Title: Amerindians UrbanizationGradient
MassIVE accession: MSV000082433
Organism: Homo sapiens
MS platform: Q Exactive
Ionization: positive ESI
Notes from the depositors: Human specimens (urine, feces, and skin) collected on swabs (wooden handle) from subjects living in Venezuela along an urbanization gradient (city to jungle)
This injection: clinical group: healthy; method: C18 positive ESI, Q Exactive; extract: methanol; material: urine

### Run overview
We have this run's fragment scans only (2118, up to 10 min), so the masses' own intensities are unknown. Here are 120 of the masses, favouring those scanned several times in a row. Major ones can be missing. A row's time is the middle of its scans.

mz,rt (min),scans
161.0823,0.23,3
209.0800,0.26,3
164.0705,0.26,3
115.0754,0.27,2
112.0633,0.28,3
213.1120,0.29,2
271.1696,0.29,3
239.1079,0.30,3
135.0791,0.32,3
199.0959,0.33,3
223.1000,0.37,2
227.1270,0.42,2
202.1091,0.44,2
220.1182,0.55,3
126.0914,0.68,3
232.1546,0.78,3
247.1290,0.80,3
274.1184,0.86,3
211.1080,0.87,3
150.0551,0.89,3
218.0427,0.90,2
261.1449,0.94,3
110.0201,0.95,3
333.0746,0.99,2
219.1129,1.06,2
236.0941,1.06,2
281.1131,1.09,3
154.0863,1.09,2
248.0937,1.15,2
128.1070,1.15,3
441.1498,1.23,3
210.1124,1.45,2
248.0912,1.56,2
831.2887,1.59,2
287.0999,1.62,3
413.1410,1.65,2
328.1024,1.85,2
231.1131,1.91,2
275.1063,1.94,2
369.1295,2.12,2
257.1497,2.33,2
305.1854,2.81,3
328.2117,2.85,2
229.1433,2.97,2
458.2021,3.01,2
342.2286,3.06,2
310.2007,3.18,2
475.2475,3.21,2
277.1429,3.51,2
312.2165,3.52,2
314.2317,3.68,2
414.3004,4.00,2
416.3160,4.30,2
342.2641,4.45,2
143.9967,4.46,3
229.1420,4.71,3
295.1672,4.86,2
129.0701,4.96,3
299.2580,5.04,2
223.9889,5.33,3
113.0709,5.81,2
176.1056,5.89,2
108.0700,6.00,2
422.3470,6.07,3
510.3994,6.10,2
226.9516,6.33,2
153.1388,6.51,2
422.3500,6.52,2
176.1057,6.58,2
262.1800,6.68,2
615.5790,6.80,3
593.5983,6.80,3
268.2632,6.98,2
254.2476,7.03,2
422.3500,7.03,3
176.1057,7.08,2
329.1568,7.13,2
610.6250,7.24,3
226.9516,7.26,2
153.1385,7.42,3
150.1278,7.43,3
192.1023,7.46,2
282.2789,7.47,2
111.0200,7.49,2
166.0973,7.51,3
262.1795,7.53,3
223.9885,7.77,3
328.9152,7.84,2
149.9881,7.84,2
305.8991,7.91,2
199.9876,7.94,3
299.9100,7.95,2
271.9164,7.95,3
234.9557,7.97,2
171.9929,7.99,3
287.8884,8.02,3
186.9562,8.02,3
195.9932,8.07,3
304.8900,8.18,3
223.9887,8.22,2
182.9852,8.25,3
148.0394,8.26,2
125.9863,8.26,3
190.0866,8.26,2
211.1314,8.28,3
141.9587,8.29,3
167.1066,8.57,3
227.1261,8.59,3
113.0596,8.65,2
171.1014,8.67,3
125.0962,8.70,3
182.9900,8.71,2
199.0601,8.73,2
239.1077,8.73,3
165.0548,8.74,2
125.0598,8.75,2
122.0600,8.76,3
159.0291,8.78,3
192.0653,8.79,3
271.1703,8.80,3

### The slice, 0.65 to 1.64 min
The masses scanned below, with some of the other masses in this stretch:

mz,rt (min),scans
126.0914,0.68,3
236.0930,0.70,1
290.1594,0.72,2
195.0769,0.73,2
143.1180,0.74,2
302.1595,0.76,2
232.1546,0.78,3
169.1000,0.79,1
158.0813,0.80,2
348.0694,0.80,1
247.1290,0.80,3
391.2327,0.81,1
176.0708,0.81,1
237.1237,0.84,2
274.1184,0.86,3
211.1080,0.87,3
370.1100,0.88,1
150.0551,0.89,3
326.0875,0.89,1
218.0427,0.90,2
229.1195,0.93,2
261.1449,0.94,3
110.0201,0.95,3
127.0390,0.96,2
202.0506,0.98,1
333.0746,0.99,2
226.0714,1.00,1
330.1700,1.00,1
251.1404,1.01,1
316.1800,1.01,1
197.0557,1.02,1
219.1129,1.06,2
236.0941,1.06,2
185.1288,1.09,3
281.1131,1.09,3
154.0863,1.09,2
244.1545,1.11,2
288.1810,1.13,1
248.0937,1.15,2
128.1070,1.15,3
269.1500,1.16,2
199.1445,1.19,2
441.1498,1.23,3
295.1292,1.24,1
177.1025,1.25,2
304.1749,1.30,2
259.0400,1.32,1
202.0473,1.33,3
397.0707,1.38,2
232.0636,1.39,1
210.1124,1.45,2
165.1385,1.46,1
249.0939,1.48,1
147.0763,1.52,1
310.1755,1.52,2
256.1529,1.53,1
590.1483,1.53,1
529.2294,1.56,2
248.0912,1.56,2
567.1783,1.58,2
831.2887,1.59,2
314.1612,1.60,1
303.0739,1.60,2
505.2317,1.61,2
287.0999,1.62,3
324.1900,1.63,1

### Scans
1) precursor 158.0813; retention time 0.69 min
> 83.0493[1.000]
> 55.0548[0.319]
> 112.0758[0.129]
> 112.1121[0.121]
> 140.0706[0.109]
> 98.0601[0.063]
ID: Likely formula C7H11NO3 ([M+H]+, ion C7H12NO3+). Estimated probability 0.91.
Candidates for C7H11NO3 [M+H]+, with the chance of each:
0.18 Tiglylglycine, CC=C(C)C(=O)NCC(=O)O
0.07 CC(C)=CC(=O)NCC(=O)O
0.75 none of these

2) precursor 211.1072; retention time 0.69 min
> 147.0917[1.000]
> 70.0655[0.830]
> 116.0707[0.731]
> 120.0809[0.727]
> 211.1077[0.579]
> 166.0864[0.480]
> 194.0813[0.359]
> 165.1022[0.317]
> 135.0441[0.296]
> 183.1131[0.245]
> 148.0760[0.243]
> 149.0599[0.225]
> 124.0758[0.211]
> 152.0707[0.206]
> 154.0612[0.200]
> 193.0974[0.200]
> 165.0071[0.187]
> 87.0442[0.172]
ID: Likely formula C10H14N2O3 ([M+H]+, ion C10H15N2O3+). Estimated probability 0.83.

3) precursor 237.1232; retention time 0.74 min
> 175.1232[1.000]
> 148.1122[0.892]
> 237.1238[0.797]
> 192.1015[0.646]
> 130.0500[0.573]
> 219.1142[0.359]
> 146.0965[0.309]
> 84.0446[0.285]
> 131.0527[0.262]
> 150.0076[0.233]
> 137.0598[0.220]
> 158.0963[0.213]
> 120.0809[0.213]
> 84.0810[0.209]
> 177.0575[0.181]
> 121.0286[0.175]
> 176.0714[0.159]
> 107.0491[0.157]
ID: Likely formula C12H16N2O3 ([M+H]+, ion C12H17N2O3+). Estimated probability 0.71.

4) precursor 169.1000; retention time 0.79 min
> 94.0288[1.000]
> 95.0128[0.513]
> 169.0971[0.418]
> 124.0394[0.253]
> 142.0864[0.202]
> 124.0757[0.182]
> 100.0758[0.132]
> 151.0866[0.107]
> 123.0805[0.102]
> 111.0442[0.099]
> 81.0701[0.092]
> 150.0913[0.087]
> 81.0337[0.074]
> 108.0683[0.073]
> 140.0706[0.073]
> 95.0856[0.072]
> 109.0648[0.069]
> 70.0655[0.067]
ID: Fragments with one fitting formula: 95.0856 C7H11+, 81.0701 C6H9+. No formula scored well. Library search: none.

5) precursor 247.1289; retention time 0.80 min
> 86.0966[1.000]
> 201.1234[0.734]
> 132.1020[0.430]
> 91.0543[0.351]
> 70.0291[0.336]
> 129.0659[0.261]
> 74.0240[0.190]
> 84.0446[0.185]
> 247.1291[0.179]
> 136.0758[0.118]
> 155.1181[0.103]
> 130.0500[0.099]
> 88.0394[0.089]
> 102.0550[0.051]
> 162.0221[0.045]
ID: Likely formula C10H18N2O5 ([M+H]+, ion C10H19N2O5+). Estimated probability 1.00.
Candidates for C10H18N2O5 [M+H]+, with the chance of each:
0.07 Asp-Ile, CCC(C)C(NC(=O)C(N)CC(=O)O)C(=O)O
0.03 beta-Asp-Ile, CCC(C)C(NC(=O)CC(N)C(=O)O)C(=O)O
0.03 beta-Aspartylleucine, CC(C)CC(NC(=O)CC(N)C(=O)O)C(=O)O
0.87 none of these

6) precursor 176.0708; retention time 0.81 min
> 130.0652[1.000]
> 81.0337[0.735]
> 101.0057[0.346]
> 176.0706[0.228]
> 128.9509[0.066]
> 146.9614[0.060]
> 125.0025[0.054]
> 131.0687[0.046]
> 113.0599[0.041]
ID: Likely formula C10H9NO2 ([M+H]+, ion C10H10NO2+). Estimated probability 0.98.
Candidates for C10H9NO2 [M+H]+, with the chance of each:
0.37 Indole-3-acetic acid, O=C(O)Cc1c[nH]c2ccccc12
0.04 1H-indol-3-ylmethyl formate, O=COCc1c[nH]c2ccccc12
0.59 none of these

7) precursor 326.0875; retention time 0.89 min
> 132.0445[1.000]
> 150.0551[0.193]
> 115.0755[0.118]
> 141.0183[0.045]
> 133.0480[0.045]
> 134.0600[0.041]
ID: Ion formula C14H16NO8+; adduct and structure open. Estimated probability 0.94.

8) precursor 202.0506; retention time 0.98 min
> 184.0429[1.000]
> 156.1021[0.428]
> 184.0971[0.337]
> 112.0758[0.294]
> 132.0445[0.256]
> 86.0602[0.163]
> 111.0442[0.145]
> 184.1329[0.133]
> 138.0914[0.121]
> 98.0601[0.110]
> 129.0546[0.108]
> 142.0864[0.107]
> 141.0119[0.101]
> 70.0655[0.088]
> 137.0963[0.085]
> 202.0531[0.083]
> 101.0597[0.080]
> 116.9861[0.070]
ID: Likely formula C8H11NO3S ([M+H]+, ion C8H12NO3S+). Estimated probability 0.82.

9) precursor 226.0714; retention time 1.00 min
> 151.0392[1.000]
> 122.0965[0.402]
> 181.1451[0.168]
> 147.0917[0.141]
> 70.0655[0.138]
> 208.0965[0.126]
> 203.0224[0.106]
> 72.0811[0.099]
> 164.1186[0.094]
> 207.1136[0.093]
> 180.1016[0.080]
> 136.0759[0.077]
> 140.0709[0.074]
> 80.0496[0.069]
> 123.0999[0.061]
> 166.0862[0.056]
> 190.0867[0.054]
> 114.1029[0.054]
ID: Ion formula C10H12NO5+; adduct and structure open. Estimated probability 0.93.

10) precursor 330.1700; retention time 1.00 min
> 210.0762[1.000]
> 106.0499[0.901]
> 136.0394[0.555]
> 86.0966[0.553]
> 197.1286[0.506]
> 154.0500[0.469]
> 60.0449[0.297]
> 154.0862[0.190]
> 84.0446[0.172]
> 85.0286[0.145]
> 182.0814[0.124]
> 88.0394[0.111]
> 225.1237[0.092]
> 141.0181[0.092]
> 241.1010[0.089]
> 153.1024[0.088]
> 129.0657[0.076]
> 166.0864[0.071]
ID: Ion C19H24NO4+; neutral C19H23NO4, RDBE 9; structure open.

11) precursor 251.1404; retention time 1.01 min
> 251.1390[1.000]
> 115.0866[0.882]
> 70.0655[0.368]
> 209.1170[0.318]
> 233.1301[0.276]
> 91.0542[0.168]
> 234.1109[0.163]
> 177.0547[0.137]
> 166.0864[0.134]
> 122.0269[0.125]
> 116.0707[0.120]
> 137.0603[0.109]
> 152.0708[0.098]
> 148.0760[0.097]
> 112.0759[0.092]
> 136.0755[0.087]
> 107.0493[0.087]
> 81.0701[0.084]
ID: Mass differences fit H2O to 233.1301. Fragments with one fitting formula: 137.0603 C8H9O2+, 116.0707 C5H10NO2+, 115.0866 C5H11N2O+, 91.0542 C7H7+, 70.0655 C4H8N+. Commonly read as 91.0542 (benzyl or tropylium), 70.0655 (proline immonium), though other structures fit. No formula scored well. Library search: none.

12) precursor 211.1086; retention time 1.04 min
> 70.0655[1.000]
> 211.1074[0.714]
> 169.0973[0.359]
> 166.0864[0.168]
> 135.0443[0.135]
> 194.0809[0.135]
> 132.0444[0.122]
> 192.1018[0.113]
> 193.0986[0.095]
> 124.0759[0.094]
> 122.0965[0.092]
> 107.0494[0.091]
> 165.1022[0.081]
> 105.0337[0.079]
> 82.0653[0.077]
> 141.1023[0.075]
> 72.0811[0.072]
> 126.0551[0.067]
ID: Mass differences fit C2H2O to 169.0973, CH3NO to 166.0864. Best ion formula, uncertain: C10H15N2O3+. A better scan would help confirm this. Estimated probability 0.74.

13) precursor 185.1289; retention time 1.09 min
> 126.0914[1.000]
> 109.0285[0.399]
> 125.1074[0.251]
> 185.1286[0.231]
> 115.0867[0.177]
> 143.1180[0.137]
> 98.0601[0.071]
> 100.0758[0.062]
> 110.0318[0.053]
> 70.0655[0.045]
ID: Mass differences fit C2H2O to 143.1180, C2H4O2 to 125.1074. [M+H]+ of C9H16N2O2; best candidate, uncertain: N-[3-(2-oxopyrrolidin-1-yl)propyl]acetamide, CC(=O)NCCCN1CCCC1=O. Estimated probability 0.52.
Candidates for C9H16N2O2 [M+H]+, with the chance of each:
0.52 N-[3-(2-oxopyrrolidin-1-yl)propyl]acetamide, CC(=O)NCCCN1CCCC1=O
0.48 none of these

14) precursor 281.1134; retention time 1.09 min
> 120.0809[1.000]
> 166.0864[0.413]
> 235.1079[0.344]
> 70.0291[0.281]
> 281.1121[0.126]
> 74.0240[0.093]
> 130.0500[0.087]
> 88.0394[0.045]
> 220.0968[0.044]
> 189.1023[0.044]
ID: Mass differences fit CH2O2 to 235.1079. [M+H]+ of C13H16N2O5; best candidate, uncertain: beta-aspartyl-phenylalanine, NC(CC(=O)NC(Cc1ccccc1)C(=O)O)C(=O)O. Estimated probability 0.61.
Candidates for C13H16N2O5 [M+H]+, with the chance of each:
0.61 beta-aspartyl-phenylalanine, NC(CC(=O)NC(Cc1ccccc1)C(=O)O)C(=O)O
0.05 Asp-Phe, NC(CC(=O)O)C(=O)NC(Cc1ccccc1)C(=O)O
0.34 none of these

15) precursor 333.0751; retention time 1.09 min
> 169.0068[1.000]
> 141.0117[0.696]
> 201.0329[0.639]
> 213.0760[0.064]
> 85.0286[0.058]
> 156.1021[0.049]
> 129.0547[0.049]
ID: Mass differences fit C5H8O4 to 201.0329. Likely COC(=O)Cc1cn(C2OC(CO)C(O)C2O)c(=S)[nH]c1=O (C12H16N2O7S, [M+H]+). Estimated probability 0.74.
Candidates, with the chance of each:
0.74 COC(=O)Cc1cn(C2OC(CO)C(O)C2O)c(=S)[nH]c1=O as [M+H]+
0.04 COC(=O)CSc1[nH]c(=O)cc[n+]1C1OC(CO)C(O)C1O as [M+H]+
0.22 none of these

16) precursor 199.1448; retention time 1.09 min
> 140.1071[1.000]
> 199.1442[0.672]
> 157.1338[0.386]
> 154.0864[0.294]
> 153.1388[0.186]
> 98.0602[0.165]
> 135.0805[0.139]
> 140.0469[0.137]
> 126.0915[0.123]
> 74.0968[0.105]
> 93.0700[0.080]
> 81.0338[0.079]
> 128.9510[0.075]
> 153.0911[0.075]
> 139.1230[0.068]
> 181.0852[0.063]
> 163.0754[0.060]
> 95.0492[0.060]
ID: Mass differences fit C2H2O to 157.1338, C2H7N to 154.0864, CH2O2 to 153.1388. Likely formula C10H18N2O2 ([M+H]+, ion C10H19N2O2+). Estimated probability 0.83.

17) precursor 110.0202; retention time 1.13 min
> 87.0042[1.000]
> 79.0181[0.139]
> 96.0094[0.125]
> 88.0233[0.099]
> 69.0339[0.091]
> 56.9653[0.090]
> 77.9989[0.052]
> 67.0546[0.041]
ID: No formula scored well. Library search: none.

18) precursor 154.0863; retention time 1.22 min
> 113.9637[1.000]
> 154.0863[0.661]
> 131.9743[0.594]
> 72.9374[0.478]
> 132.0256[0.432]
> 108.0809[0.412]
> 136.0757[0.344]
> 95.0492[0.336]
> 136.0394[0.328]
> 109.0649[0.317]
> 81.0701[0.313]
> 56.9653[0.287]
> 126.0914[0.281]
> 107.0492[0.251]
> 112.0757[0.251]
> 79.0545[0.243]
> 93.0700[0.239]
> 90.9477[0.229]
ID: Mass differences fit H2O to 136.0757, CO to 126.0914, CH3NO to 109.0649, CH2O2 to 108.0809. Ion formula C8H12NO2+; adduct and structure open. A better scan would help confirm this. Estimated probability 0.98.

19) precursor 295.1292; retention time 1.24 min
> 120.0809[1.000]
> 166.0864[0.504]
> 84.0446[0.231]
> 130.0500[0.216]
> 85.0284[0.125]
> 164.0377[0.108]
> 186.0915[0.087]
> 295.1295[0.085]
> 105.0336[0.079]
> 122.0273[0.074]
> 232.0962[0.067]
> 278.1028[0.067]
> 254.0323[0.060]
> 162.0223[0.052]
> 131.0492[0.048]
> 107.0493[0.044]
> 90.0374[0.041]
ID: Tentative: Glutamylphenylalanine (C14H18N2O5, [M+H]+), NC(CCC(=O)NC(Cc1ccccc1)C(=O)O)C(=O)O, or a close isomer.

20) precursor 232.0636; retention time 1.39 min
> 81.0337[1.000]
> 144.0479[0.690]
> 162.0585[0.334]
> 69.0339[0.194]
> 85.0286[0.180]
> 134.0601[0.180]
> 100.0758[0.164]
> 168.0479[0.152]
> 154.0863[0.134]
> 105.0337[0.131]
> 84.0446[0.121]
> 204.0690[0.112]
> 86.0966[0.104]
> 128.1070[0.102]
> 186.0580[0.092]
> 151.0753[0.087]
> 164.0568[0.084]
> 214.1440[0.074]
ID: Likely formula C9H13NO4S ([M+H]+, ion C9H14NO4S+). Estimated probability 0.77.

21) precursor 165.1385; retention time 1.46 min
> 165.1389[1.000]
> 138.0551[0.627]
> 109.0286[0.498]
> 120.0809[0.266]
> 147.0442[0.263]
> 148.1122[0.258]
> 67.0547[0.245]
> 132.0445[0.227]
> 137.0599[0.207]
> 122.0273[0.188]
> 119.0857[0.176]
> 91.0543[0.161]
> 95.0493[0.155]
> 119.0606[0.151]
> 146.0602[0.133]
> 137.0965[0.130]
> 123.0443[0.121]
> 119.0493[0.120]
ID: Mass differences fit NH3 to 148.1122, C2H7N to 120.0809. Best ion formula, uncertain: C10H17N2+.

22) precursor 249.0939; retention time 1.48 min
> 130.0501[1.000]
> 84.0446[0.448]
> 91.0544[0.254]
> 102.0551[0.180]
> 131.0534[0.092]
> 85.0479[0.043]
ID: Fragments with one fitting formula: 102.0551 C4H8NO2+, 91.0544 C7H7+. Commonly read as 91.0544 (benzyl or tropylium), though other structures fit. No formula scored well. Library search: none.

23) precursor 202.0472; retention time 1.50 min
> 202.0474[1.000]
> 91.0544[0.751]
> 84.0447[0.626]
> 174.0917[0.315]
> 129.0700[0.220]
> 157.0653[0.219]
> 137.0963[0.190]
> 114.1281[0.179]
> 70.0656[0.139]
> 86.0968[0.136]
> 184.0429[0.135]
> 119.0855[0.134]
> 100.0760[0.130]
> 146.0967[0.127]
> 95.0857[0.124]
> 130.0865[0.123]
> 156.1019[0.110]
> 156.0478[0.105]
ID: Best ion formula, uncertain: C9H9NNaO3+. This ion alone may not settle the call.

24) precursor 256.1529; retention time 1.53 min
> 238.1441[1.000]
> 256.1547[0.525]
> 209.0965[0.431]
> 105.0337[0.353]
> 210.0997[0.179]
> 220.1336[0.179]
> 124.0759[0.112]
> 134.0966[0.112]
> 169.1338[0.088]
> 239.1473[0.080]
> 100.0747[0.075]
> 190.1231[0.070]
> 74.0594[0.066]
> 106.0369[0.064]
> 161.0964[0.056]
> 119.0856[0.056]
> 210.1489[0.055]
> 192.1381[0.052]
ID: Likely formula C13H21NO4 ([M+H]+, ion C13H22NO4+). Estimated probability 0.77.

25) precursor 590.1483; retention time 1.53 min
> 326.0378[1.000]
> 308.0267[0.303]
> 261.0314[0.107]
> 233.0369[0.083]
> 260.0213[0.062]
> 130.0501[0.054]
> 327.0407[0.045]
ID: Fragments with one fitting formula: 130.0501 C5H8NO3+. Ranked ion formulas (unconfirmed): C22H28N3O16+, score 0.08. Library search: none.

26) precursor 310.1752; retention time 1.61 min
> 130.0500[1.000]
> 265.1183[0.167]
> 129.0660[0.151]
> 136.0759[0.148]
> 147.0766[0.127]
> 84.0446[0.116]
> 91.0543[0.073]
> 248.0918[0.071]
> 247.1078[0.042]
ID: Mass differences fit C2H7N to 265.1183. Best ion formula, uncertain: C15H24N3O4+. Estimated probability 0.89. Class: Carboxylic acids and derivatives.

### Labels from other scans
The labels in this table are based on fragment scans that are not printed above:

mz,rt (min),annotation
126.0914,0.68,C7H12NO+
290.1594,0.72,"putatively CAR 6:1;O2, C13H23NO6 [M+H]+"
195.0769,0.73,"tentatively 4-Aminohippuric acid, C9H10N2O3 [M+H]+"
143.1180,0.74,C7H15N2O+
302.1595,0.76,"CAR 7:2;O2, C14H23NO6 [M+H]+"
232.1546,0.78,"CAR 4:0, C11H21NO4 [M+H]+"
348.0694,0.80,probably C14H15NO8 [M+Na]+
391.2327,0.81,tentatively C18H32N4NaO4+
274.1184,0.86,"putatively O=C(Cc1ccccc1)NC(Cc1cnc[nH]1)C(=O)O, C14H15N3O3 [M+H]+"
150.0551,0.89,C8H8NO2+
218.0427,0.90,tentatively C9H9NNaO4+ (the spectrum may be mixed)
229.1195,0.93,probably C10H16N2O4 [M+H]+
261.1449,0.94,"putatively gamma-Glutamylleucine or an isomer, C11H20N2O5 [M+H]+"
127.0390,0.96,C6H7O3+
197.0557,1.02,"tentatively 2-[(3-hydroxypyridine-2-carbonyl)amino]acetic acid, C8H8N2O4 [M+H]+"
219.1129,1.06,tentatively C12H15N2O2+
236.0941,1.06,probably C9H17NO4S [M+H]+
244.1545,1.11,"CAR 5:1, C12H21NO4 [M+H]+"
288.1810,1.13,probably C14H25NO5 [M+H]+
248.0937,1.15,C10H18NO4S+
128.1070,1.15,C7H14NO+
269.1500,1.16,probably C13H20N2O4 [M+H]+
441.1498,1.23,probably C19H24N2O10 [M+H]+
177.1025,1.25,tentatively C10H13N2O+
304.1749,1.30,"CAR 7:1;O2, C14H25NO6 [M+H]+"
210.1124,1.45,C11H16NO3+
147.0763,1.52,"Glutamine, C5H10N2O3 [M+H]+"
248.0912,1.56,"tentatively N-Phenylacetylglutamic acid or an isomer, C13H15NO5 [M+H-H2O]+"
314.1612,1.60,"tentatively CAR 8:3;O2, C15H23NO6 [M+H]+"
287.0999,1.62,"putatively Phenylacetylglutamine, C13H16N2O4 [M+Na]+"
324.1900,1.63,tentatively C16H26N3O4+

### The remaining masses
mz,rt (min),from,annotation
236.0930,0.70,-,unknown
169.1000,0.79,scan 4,unknown
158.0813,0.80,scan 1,probably C7H11NO3 [M+H]+
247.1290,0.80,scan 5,probably C10H18N2O5 [M+H]+
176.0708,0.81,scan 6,probably C10H9NO2 [M+H]+
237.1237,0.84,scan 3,probably C12H16N2O3 [M+H]+
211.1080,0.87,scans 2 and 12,probably C10H14N2O3 [M+H]+
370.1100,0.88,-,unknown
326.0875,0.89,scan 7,C14H16NO8+
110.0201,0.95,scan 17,unknown
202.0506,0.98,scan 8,probably C8H11NO3S [M+H]+
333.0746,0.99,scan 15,"likely COC(=O)Cc1cn(C2OC(CO)C(O)C2O)c(=S)[nH]c1=O, C12H16N2O7S [M+H]+"
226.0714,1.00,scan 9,C10H12NO5+
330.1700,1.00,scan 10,C19H24NO4+
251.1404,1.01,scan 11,unknown
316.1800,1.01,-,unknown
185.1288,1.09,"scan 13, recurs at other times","tentatively N-[3-(2-oxopyrrolidin-1-yl)propyl]acetamide, C9H16N2O2 [M+H]+ (perhaps background, or a peak's tail)"
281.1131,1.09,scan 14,"tentatively beta-aspartyl-phenylalanine, C13H16N2O5 [M+H]+"
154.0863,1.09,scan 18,probably C8H12NO2+
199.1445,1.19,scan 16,probably C10H18N2O2 [M+H]+
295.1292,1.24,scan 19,"tentatively Glutamylphenylalanine or an isomer, C14H18N2O5 [M+H]+"
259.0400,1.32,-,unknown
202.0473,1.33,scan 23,tentatively C9H9NNaO3+
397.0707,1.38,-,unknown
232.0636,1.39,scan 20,probably C9H13NO4S [M+H]+
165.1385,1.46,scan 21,tentatively C10H17N2+
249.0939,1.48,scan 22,unknown
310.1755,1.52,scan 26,tentatively C15H24N3O4+
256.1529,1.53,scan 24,probably C13H21NO4 [M+H]+
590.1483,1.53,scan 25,unknown
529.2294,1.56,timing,probably [2M+H]+ of the molecule that gives 287.0999 (putatively Phenylacetylglutamine)
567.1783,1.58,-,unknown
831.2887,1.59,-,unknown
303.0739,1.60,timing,probably [M+K]+ of the molecule that gives 287.0999 (putatively Phenylacetylglutamine)
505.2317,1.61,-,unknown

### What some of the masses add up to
- At 1.62 min, 3 masses probably come from one molecule, putatively Phenylacetylglutamine (C13H16N2O4): 287.0999 [M+Na]+, 303.0739 [M+K]+ and 529.2294 [2M+H]+.